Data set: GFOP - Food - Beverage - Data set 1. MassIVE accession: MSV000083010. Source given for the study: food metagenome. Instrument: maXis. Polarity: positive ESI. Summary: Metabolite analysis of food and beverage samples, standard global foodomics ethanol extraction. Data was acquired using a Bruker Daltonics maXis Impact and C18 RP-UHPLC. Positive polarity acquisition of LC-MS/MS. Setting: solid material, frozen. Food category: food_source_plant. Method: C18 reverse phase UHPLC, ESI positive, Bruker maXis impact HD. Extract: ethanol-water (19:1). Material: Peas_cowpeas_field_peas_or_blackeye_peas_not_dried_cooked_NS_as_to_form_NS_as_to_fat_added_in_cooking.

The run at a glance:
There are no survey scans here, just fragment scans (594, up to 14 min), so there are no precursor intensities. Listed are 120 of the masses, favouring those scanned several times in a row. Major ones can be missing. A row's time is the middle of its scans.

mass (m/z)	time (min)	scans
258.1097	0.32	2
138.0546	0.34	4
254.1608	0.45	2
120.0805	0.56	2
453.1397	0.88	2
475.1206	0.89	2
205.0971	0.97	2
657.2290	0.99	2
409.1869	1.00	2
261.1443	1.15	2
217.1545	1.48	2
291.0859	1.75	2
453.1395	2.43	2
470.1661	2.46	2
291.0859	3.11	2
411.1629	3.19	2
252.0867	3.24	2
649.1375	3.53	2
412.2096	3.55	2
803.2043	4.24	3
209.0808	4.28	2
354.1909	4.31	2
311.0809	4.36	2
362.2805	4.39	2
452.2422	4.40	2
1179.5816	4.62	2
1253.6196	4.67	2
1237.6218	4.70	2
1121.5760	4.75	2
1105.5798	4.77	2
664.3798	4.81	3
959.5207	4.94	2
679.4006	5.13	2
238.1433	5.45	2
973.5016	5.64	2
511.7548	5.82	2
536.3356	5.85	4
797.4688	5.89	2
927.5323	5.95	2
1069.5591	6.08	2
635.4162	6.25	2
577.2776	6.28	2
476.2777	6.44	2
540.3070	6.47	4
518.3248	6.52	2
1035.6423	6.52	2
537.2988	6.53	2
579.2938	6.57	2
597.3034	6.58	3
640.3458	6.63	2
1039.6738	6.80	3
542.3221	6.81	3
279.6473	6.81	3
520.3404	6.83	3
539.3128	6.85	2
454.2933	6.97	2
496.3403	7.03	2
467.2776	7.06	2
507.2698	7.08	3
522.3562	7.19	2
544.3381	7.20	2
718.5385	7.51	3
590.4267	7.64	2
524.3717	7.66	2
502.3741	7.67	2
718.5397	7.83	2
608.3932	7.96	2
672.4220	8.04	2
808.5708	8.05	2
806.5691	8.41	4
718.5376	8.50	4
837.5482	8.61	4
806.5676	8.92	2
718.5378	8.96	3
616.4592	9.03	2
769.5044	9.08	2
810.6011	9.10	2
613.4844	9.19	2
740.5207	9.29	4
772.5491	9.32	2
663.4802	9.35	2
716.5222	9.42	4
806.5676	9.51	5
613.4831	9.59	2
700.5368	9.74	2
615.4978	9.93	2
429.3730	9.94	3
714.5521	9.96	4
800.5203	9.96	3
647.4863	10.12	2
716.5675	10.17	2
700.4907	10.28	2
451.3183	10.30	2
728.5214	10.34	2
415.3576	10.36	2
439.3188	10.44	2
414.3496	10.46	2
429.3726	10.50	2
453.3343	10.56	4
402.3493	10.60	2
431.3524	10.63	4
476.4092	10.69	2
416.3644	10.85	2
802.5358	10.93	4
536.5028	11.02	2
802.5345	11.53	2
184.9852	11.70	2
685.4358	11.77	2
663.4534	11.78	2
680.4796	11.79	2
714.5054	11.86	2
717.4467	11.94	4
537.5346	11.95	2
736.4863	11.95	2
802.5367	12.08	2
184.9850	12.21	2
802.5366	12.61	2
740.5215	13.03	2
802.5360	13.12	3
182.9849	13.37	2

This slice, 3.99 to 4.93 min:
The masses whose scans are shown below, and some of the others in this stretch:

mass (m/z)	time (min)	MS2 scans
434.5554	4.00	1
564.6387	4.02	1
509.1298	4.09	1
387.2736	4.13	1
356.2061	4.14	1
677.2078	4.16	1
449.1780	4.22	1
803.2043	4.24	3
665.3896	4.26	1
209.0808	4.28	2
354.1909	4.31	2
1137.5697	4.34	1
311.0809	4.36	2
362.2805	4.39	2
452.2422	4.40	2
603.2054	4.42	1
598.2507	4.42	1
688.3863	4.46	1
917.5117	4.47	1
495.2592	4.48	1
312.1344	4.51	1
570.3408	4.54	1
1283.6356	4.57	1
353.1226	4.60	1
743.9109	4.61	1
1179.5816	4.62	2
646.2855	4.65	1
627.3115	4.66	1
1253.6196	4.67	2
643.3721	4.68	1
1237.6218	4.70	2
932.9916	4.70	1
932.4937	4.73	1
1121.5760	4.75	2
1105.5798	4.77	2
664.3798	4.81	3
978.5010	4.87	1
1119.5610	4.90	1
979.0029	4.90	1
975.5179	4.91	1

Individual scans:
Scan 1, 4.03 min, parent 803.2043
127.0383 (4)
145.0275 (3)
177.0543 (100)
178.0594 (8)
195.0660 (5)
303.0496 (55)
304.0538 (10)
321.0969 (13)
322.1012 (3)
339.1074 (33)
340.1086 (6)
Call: The ion is C37H39O20+. Confidence 0.99. Likely class: Flavonoids.
Assigned peaks: m/z 339.1074 C16H19O8+; m/z 321.0969 C16H17O7+; m/z 303.0496 C15H11O7+; m/z 195.0660 C10H11O4+; m/z 177.0543 C10H9O3+

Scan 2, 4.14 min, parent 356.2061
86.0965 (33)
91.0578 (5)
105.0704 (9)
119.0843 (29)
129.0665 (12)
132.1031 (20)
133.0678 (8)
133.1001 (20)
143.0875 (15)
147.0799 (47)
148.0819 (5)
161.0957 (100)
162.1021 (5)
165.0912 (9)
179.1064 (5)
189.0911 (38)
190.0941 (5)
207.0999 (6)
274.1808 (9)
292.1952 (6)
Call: Ion C18H30NO6+, likely [M+H]+ of C18H29NO6; structure open. Confidence 0.82. Likely class: Carboxylic acids and derivatives.
Assigned peaks: m/z 274.1808 C17H24NO2+; m/z 189.0911 C12H13O2+; m/z 179.1064 C11H15O2+; m/z 165.0912 C10H13O2+; m/z 161.0957 C11H13O+; m/z 147.0799 C10H11O+; m/z 133.1001 C10H13+; m/z 105.0704 C8H9+; m/z 86.0965 C5H12N+

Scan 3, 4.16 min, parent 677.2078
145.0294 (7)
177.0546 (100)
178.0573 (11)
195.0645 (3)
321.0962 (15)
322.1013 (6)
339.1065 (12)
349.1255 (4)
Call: helonioside A, COc1cc(C=CC(=O)OCC2OC(CO)(OC3OC(CO)C(O)C(O)C3O)C(OC(=O)C=Cc3ccc(O)c(OC)c3)C2O)ccc1O or a close isomer (C32H38O17, [M+H-H2O]+). Confidence 0.94. Likely class: Cinnamic acids and derivatives.
Assigned peaks: m/z 339.1065 C16H19O8+; m/z 321.0962 C16H17O7+; m/z 177.0546 C10H9O3+

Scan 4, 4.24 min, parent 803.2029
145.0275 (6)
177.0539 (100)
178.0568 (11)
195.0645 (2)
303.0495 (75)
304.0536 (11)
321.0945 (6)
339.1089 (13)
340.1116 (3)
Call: The ion is C37H39O20+. Confidence 0.99. Likely class: Flavonoids.
Assigned peaks: m/z 339.1089 C16H19O8+; m/z 303.0495 C15H11O7+; m/z 177.0539 C10H9O3+; m/z 145.0275 C9H5O2+

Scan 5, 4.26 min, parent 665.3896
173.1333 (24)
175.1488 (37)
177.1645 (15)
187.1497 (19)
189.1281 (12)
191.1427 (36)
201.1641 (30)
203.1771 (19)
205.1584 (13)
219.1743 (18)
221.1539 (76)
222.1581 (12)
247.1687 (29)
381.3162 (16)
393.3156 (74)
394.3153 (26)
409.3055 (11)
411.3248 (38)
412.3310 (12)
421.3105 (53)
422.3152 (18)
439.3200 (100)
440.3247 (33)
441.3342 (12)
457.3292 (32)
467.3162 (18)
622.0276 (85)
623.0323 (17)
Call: Ion C36H57O11+, likely [M+H]+ of C36H56O11; structure open. Confidence 0.76.
Candidates for C36H56O11 [M+H]+, with the chance of each: Medicagenic acid 3-O-beta-D-glucoside, CC1(C)CCC2(C(=O)O)CCC3(C)C(=CCC4C5(C)CC(O)C(OC6OC(CO)C(O)C(O)C6O)C(C)(C(=O)O)C5CCC43C)C2C1 (12%); not listed (88%)
Assigned peaks: m/z 467.3162 C30H43O4+; m/z 457.3292 C29H45O4+; m/z 441.3342 C29H45O3+; m/z 439.3200 C29H43O3+; m/z 421.3105 C29H41O2+; m/z 411.3248 C28H43O2+; m/z 393.3156 C28H41O+; m/z 381.3162 C27H41O+; m/z 247.1687 C16H23O2+; m/z 221.1539 C14H21O2+; m/z 219.1743 C15H23O+; m/z 205.1584 C14H21O+; m/z 201.1641 C15H21+; m/z 191.1427 C13H19O+; m/z 189.1281 C13H17O+; m/z 177.1645 C13H21+; m/z 175.1488 C13H19+; m/z 173.1333 C13H17+

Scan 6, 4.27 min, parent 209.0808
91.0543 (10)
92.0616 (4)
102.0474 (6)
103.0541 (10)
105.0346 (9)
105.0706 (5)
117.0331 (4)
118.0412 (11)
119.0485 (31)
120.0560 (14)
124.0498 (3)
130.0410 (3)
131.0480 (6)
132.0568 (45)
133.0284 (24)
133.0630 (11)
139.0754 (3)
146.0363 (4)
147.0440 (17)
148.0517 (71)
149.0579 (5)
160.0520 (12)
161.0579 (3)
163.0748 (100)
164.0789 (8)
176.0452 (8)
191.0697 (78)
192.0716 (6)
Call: Putatively 3,4-Dimethoxycinnamic acid (C11H12O4, [M+H]+): COc1ccc(C=CC(=O)O)cc1OC. Class: Phenylpropanoids and polyketides > Cinnamic acids and derivatives.
Assigned peaks: m/z 191.0697 C11H11O3+; m/z 163.0748 C10H11O2+; m/z 160.0520 C10H8O2+•; m/z 148.0517 C9H8O2+•; m/z 147.0440 C9H7O2+ coumaroyl acylium; m/z 139.0754 C8H11O2+ (piece *c1ccc(OC)c(OC)c1); m/z 133.0284 C8H5O2+; m/z 132.0568 C9H8O+•; m/z 120.0560 C8H8O+•; m/z 119.0485 C8H7O+; m/z 118.0412 C8H6O+•; m/z 117.0331 C8H5O+; m/z 103.0541 C8H7+; m/z 91.0543 C7H7+ benzyl/tropylium

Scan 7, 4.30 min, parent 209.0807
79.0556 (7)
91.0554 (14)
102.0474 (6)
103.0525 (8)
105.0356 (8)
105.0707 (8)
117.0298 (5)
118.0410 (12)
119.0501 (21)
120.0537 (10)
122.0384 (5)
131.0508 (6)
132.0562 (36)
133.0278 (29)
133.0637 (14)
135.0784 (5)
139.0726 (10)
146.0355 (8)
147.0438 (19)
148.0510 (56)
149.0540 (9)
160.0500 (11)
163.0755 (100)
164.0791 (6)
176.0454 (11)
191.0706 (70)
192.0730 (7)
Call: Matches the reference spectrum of 3,4-Dimethoxycinnamic acid. Formula C11H12O4, ion [M+H]+, structure COc1ccc(C=CC(=O)O)cc1OC.
Assigned peaks: m/z 191.0706 C11H11O3+; m/z 163.0755 C10H11O2+; m/z 148.0510 C9H8O2+•; m/z 147.0438 C9H7O2+ coumaroyl acylium; m/z 133.0637 C9H9O+; m/z 133.0278 C8H5O2+; m/z 132.0562 C9H8O+•; m/z 118.0410 C8H6O+•

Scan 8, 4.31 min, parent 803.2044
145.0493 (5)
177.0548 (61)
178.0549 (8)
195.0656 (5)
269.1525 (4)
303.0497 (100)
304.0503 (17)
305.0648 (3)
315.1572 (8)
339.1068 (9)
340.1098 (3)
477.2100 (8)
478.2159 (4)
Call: Ion C37H39O20+, likely [M+H]+ of C37H38O20; structure open. Confidence 0.94.
Candidates for C37H38O20 [M+H]+, with the chance of each: COc1cc(C=CC(=O)OCC2OC(OC3C(Oc4c(-c5ccc(O)c(O)c5)oc5cc(O)cc(O)c5c4=O)OC(CO)C(O)C3O)C(O)C(O)C2O)ccc1O (18%); COc1cc(C=CC(=O)OCC2OC(Oc3c(-c4ccc(O)c(O)c4)oc4cc(O)cc(O)c4c3=O)C(OC3OC(CO)C(O)C(O)C3O)C(O)C2O)ccc1O (14%); COc1cc(C=CC(=O)OC2C(Oc3c(-c4ccc(O)c(O)c4)oc4cc(OC5OC(CO)C(O)C(O)C5O)cc(O)c4c3=O)OC(CO)C(O)C2O)ccc1O (4%); not listed (64%)
Assigned peaks: m/z 477.2100 C25H33O9+; m/z 339.1068 C16H19O8+; m/z 315.1572 C19H23O4+; m/z 303.0497 C15H11O7+; m/z 269.1525 C18H21O2+; m/z 195.0656 C10H11O4+; m/z 177.0548 C10H9O3+; m/z 145.0493 C6H9O4+

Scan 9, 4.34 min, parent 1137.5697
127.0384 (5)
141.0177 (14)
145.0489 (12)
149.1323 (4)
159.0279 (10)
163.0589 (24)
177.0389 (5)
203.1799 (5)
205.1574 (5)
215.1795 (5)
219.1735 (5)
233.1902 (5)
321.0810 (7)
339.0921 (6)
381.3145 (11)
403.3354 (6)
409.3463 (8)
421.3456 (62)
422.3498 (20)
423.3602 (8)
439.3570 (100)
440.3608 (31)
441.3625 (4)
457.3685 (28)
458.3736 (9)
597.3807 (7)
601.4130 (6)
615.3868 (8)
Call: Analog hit: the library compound | CC1(C)CC2C3=CCC4C5(C)CCC(OC6OC(C(=O)O)C(O)C(O)C6OC6OC(CO)C(O)C(O)C6O)C(C)(CO)C5CCC4(C)C3(C)CCC2(C)C(OC2OCC(O)C(OC3OC(CO)C(O)C(O)C3O)C2O)C1O | [M+H]+ | delta +30.0106 | +CH2O. Likely C54H88O25, observed as [M+H]+. The scaffold is a hypothesis.
Assigned peaks: m/z 457.3685 C30H49O3+; m/z 439.3570 C30H47O2+; m/z 423.3602 C30H47O+; m/z 421.3456 C30H45O+; m/z 403.3354 C30H43+; m/z 381.3145 C27H41O+; m/z 339.0921 C12H19O11+; m/z 321.0810 C12H17O10+; m/z 233.1902 C16H25O+; m/z 219.1735 C15H23O+; m/z 215.1795 C16H23+; m/z 205.1574 C14H21O+; m/z 203.1799 C15H23+; m/z 163.0589 C6H11O5+; m/z 159.0279 C6H7O5+; m/z 149.1323 C11H17+; m/z 145.0489 C6H9O4+; m/z 141.0177 C6H5O4+; m/z 127.0384 C6H7O3+

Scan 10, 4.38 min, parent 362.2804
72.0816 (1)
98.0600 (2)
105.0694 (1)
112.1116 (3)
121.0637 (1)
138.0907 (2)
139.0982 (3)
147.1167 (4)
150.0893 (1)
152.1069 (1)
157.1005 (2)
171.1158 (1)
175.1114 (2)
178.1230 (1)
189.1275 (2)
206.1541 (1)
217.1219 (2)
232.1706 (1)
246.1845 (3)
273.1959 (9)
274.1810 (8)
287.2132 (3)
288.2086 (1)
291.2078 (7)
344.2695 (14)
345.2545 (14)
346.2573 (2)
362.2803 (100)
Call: Ion formula probably C21H36N3O2+. Confidence 0.90.
Assigned peaks: m/z 362.2803 C21H36N3O2+ precursor; m/z 345.2545 C21H33N2O2+; m/z 344.2695 C21H34N3O+; m/z 291.2078 C17H27N2O2+; m/z 287.2132 C18H27N2O+; m/z 274.1810 C17H24NO2+; m/z 273.1959 C17H25N2O+; m/z 246.1845 C16H24NO+; m/z 232.1706 C15H22NO+; m/z 217.1219 C14H17O2+; m/z 206.1541 C13H20NO+; m/z 189.1275 C13H17O+; m/z 178.1230 C11H16NO+; m/z 175.1114 C12H15O+; m/z 171.1158 C13H15+; m/z 157.1005 C12H13+; m/z 152.1069 C9H14NO+; m/z 147.1167 C11H15+; m/z 138.0907 C8H12NO+; m/z 112.1116 C7H14N+; m/z 105.0694 C8H9+; m/z 98.0600 C5H8NO+; m/z 72.0816 C4H10N+

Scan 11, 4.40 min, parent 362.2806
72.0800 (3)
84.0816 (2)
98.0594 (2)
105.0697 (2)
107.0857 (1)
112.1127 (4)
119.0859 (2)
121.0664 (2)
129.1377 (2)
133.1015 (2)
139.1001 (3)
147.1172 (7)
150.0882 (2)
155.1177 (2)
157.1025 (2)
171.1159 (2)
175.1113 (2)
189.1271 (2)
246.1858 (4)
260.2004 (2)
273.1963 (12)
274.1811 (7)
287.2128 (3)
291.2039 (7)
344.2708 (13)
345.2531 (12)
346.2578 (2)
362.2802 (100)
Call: Ion formula probably C21H36N3O2+. Confidence 0.90.
Assigned peaks: m/z 362.2802 C21H36N3O2+ precursor; m/z 345.2531 C21H33N2O2+; m/z 344.2708 C21H34N3O+; m/z 287.2128 C18H27N2O+; m/z 274.1811 C17H24NO2+; m/z 273.1963 C17H25N2O+; m/z 260.2004 C17H26NO+; m/z 246.1858 C16H24NO+; m/z 189.1271 C13H17O+; m/z 175.1113 C12H15O+; m/z 171.1159 C13H15+; m/z 155.1177 C8H15N2O+; m/z 147.1172 C11H15+; m/z 133.1015 C10H13+; m/z 129.1377 C7H17N2+; m/z 119.0859 C9H11+; m/z 112.1127 C7H14N+; m/z 107.0857 C8H11+; m/z 105.0697 C8H9+; m/z 98.0594 C5H8NO+; m/z 84.0816 C5H10N+; m/z 72.0800 C4H10N+

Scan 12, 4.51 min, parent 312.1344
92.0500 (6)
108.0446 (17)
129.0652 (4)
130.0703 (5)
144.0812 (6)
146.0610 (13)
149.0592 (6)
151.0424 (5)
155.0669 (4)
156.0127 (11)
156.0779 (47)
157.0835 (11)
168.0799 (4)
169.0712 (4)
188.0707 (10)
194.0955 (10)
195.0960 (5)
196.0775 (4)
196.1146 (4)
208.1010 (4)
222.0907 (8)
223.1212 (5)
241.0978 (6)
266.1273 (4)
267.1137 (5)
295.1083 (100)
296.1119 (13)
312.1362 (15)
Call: The ion is C17H18N3O3+. Confidence 0.99.
Assigned peaks: m/z 312.1362 C17H18N3O3+ precursor; m/z 295.1083 C17H15N2O3+; m/z 267.1137 C16H15N2O2+; m/z 266.1273 C16H16N3O+; m/z 241.0978 C14H13N2O2+; m/z 222.0907 C15H12NO+; m/z 194.0955 C14H12N+; m/z 188.0707 C11H10NO2+; m/z 168.0799 C12H10N+; m/z 149.0592 C9H9O2+; m/z 144.0812 C10H10N+; m/z 108.0446 C6H6NO+; m/z 92.0500 C6H6N+

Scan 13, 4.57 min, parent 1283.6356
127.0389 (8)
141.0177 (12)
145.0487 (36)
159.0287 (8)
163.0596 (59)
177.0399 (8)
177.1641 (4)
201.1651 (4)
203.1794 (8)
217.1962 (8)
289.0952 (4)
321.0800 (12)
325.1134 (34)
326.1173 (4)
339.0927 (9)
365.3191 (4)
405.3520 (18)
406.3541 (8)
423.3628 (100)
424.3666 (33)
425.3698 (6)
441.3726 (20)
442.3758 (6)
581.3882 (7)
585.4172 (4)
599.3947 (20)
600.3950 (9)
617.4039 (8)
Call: The ion is C60H99O29+. Confidence 0.99. Likely class: Prenol lipids.
Assigned peaks: m/z 441.3726 C30H49O2+; m/z 423.3628 C30H47O+; m/z 405.3520 C30H45+; m/z 365.3191 C27H41+; m/z 339.0927 C12H19O11+; m/z 325.1134 C12H21O10+; m/z 321.0800 C12H17O10+; m/z 203.1794 C15H23+; m/z 177.0399 C6H9O6+; m/z 163.0596 C6H11O5+; m/z 159.0287 C6H7O5+; m/z 145.0487 C6H9O4+; m/z 141.0177 C6H5O4+; m/z 127.0389 C6H7O3+

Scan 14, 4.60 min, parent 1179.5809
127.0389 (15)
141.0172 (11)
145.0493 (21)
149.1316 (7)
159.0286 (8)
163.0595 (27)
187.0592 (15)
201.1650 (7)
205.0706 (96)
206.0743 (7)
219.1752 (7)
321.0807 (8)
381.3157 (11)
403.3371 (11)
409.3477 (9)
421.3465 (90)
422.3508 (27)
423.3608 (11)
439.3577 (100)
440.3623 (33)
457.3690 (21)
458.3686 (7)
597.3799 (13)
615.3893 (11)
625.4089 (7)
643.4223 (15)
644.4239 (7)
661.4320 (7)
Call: Ion C56H91O26+, likely [M+H]+ of C56H90O26; structure open. Confidence 0.94.
Assigned peaks: m/z 457.3690 C30H49O3+; m/z 439.3577 C30H47O2+; m/z 423.3608 C30H47O+; m/z 421.3465 C30H45O+; m/z 409.3477 C29H45O+; m/z 403.3371 C30H43+; m/z 381.3157 C27H41O+; m/z 321.0807 C12H17O10+; m/z 219.1752 C15H23O+; m/z 205.0706 C8H13O6+; m/z 187.0592 C8H11O5+; m/z 163.0595 C6H11O5+; m/z 159.0286 C6H7O5+; m/z 149.1316 C11H17+; m/z 145.0493 C6H9O4+; m/z 141.0172 C6H5O4+; m/z 127.0389 C6H7O3+

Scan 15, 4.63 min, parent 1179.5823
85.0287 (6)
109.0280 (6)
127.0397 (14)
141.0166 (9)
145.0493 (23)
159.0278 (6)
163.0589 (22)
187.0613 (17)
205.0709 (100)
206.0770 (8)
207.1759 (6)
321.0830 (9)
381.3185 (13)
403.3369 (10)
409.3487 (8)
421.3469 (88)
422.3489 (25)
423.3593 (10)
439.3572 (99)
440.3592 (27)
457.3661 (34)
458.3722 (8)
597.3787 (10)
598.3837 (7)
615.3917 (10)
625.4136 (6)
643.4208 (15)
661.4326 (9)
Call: Ion C56H91O26+, likely [M+H]+ of C56H90O26; structure open. Confidence 0.94.
Assigned peaks: m/z 457.3661 C30H49O3+; m/z 439.3572 C30H47O2+; m/z 423.3593 C30H47O+; m/z 421.3469 C30H45O+; m/z 403.3369 C30H43+; m/z 321.0830 C12H17O10+; m/z 205.0709 C8H13O6+; m/z 163.0589 C6H11O5+; m/z 159.0278 C6H7O5+; m/z 145.0493 C6H9O4+; m/z 127.0397 C6H7O3+; m/z 109.0280 C6H5O2+; m/z 85.0287 C4H5O2+

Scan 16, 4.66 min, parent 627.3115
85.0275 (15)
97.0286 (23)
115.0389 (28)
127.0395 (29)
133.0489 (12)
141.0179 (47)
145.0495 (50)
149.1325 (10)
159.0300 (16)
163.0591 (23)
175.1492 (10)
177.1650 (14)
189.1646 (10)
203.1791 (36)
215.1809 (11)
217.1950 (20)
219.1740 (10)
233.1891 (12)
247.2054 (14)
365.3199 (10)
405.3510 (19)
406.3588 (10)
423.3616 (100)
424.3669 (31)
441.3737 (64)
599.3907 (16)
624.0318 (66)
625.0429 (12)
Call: Fragments with one fitting formula: 149.1325 C11H17+, 127.0395 C6H7O3+, 115.0389 C5H7O3+, 97.0286 C5H5O2+, 85.0275 C4H5O2+.

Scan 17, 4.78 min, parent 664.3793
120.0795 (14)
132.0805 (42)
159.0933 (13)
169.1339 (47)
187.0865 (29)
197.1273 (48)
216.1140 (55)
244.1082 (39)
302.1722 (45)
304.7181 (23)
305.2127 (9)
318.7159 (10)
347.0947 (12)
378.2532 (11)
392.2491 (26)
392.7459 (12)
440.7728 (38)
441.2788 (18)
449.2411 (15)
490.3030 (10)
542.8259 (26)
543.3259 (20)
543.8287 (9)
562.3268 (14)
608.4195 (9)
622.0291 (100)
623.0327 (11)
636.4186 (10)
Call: Fragments with one fitting formula: 169.1339 C9H17N2O+, 132.0805 C9H10N+.

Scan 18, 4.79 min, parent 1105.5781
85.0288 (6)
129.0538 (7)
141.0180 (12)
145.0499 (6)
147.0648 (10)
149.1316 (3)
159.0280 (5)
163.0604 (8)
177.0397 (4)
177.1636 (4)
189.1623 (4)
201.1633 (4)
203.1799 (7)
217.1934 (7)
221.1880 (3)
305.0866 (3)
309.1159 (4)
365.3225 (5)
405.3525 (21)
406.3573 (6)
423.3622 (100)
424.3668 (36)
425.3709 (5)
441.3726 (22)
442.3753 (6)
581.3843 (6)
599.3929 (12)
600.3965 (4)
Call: Ion C54H89O23+, likely [M+H]+ of C54H88O23; structure open. Confidence 0.96. Likely class: Prenol lipids.
Candidates for C54H88O23 [M+H]+, with the chance of each: Primulic acid, CC1OC(OC2C(OC3CCC4(C)C(CCC5(C)C4CC=C4C6CC(C)(C)CCC6(CO)C(O)CC45C)C3(C)C)OC(C(=O)O)C(OC3OC(COC4OC(CO)C(O)C(O)C4O)C(O)C(O)C3O)C2O)C(O)C(O)C1O (9%); CC1OC(OC2C(OC3OC(CO)C(O)C(O)C3OC3OC(CO)C(O)C(O)C3O)OC(C(=O)OC3CCC4(C)C(CCC5(C)C4CC=C4C6CC(C)(C)CCC6(CO)C(O)CC45C)C3(C)C)C(O)C2O)C(O)C(O)C1O (7%); CC1OC(OC2C(OC3C(OC4C(OC5CCC6(C)C(CCC7(C)C6CC=C6C8CC(C)(C)CC(O)C8(C)CCC67C)C5(C)CO)OC(C(=O)O)C(O)C4O)OC(CO)C(O)C3O)OC(CO)C(O)C2O)C(O)C(O)C1O (5%); Comploside II, CC1OC(OC2C(OC3C(OC4CCC5(C)C(CCC6(C)C5CC=C5C7CC(C)(C)CC(OC8OC(CO)C(O)C(O)C8O)C7(C)CCC56C)C4(C)CO)OC(C(=O)O)C(O)C3O)OC(CO)C(O)C2O)C(O)C(O)C1O (5%); not listed (74%)
Assigned peaks: m/z 441.3726 C30H49O2+; m/z 423.3622 C30H47O+; m/z 405.3525 C30H45+; m/z 203.1799 C15H23+; m/z 201.1633 C15H21+; m/z 177.1636 C13H21+; m/z 163.0604 C6H11O5+; m/z 159.0280 C6H7O5+; m/z 147.0648 C6H11O4+; m/z 145.0499 C6H9O4+; m/z 141.0180 C6H5O4+; m/z 129.0538 C6H9O3+; m/z 85.0288 C4H5O2+

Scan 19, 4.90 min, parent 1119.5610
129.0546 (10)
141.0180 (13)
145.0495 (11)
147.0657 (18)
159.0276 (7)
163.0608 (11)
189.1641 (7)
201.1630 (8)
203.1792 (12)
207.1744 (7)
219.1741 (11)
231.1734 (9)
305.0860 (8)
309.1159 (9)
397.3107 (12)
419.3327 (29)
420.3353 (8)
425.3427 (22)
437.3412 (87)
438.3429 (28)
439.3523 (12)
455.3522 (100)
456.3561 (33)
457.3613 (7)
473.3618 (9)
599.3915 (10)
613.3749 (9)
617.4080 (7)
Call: Ion C54H87O24+, likely [M+H]+ of C54H86O24; structure open. Confidence 0.91. Likely class: Prenol lipids.
Candidates for C54H86O24 [M+H]+, with the chance of each: CC1OC(OC2C(OC3C(OC4CCC5(C)C(CCC6(C)C5CC=C5C7CC(C)(COC8OC(CO)C(O)C(O)C8O)CC(=O)C7(C)CCC56C)C4(C)CO)OC(C(=O)O)C(O)C3O)OC(CO)C(O)C2O)C(O)C(O)C1O (18%); not listed (82%)
Assigned peaks: m/z 617.4080 C29H61O13+; m/z 473.3618 C30H49O4+; m/z 455.3522 C30H47O3+; m/z 437.3412 C30H45O2+; m/z 425.3427 C29H45O2+; m/z 419.3327 C30H43O+; m/z 397.3107 C27H41O2+; m/z 309.1159 C12H21O9+; m/z 305.0860 C12H17O9+; m/z 231.1734 C16H23O+; m/z 219.1741 C15H23O+; m/z 207.1744 C14H23O+; m/z 203.1792 C15H23+; m/z 201.1630 C15H21+; m/z 189.1641 C14H21+; m/z 163.0608 C6H11O5+; m/z 159.0276 C6H7O5+; m/z 147.0657 C6H11O4+; m/z 145.0495 C6H9O4+; m/z 141.0180 C6H5O4+; m/z 129.0546 C6H9O3+

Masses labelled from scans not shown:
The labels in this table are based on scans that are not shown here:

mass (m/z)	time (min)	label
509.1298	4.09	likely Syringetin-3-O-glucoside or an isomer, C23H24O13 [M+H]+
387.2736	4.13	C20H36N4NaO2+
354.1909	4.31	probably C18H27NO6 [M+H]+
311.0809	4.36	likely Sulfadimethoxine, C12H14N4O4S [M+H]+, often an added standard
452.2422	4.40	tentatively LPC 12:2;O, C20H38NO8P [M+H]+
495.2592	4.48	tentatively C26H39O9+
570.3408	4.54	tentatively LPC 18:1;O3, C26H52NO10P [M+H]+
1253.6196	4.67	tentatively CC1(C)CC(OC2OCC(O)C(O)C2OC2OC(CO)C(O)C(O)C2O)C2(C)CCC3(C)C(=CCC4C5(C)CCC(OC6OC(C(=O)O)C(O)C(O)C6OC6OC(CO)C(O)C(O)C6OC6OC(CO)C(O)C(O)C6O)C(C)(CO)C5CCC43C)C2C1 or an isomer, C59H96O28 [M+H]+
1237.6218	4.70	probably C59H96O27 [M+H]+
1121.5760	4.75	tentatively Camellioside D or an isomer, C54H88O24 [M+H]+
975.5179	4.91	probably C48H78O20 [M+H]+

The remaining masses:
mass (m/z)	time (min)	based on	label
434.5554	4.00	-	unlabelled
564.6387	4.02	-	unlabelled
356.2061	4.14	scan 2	probably C18H29NO6 [M+H]+
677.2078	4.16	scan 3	helonioside A or an isomer, C32H38O17 [M+H-H2O]+
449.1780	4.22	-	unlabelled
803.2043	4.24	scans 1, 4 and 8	probably C37H38O20 [M+H]+
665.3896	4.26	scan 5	probably C36H56O11 [M+H]+
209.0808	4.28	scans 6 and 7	putatively 3,4-Dimethoxycinnamic acid, C11H12O4 [M+H]+
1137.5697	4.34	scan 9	probably C54H88O25 [M+H]+
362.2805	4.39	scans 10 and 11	tentatively C21H36N3O2+
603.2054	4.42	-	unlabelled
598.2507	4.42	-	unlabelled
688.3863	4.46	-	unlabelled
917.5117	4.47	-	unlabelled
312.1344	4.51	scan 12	C17H18N3O3+
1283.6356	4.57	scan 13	C60H99O29+
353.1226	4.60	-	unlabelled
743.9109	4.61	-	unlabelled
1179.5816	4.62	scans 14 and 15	probably C56H90O26 [M+H]+
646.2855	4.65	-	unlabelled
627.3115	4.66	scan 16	unlabelled
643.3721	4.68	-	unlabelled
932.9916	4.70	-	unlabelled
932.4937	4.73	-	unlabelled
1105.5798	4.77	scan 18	probably C54H88O23 [M+H]+
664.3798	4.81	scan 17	unlabelled
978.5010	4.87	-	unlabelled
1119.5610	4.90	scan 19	probably C54H86O24 [M+H]+
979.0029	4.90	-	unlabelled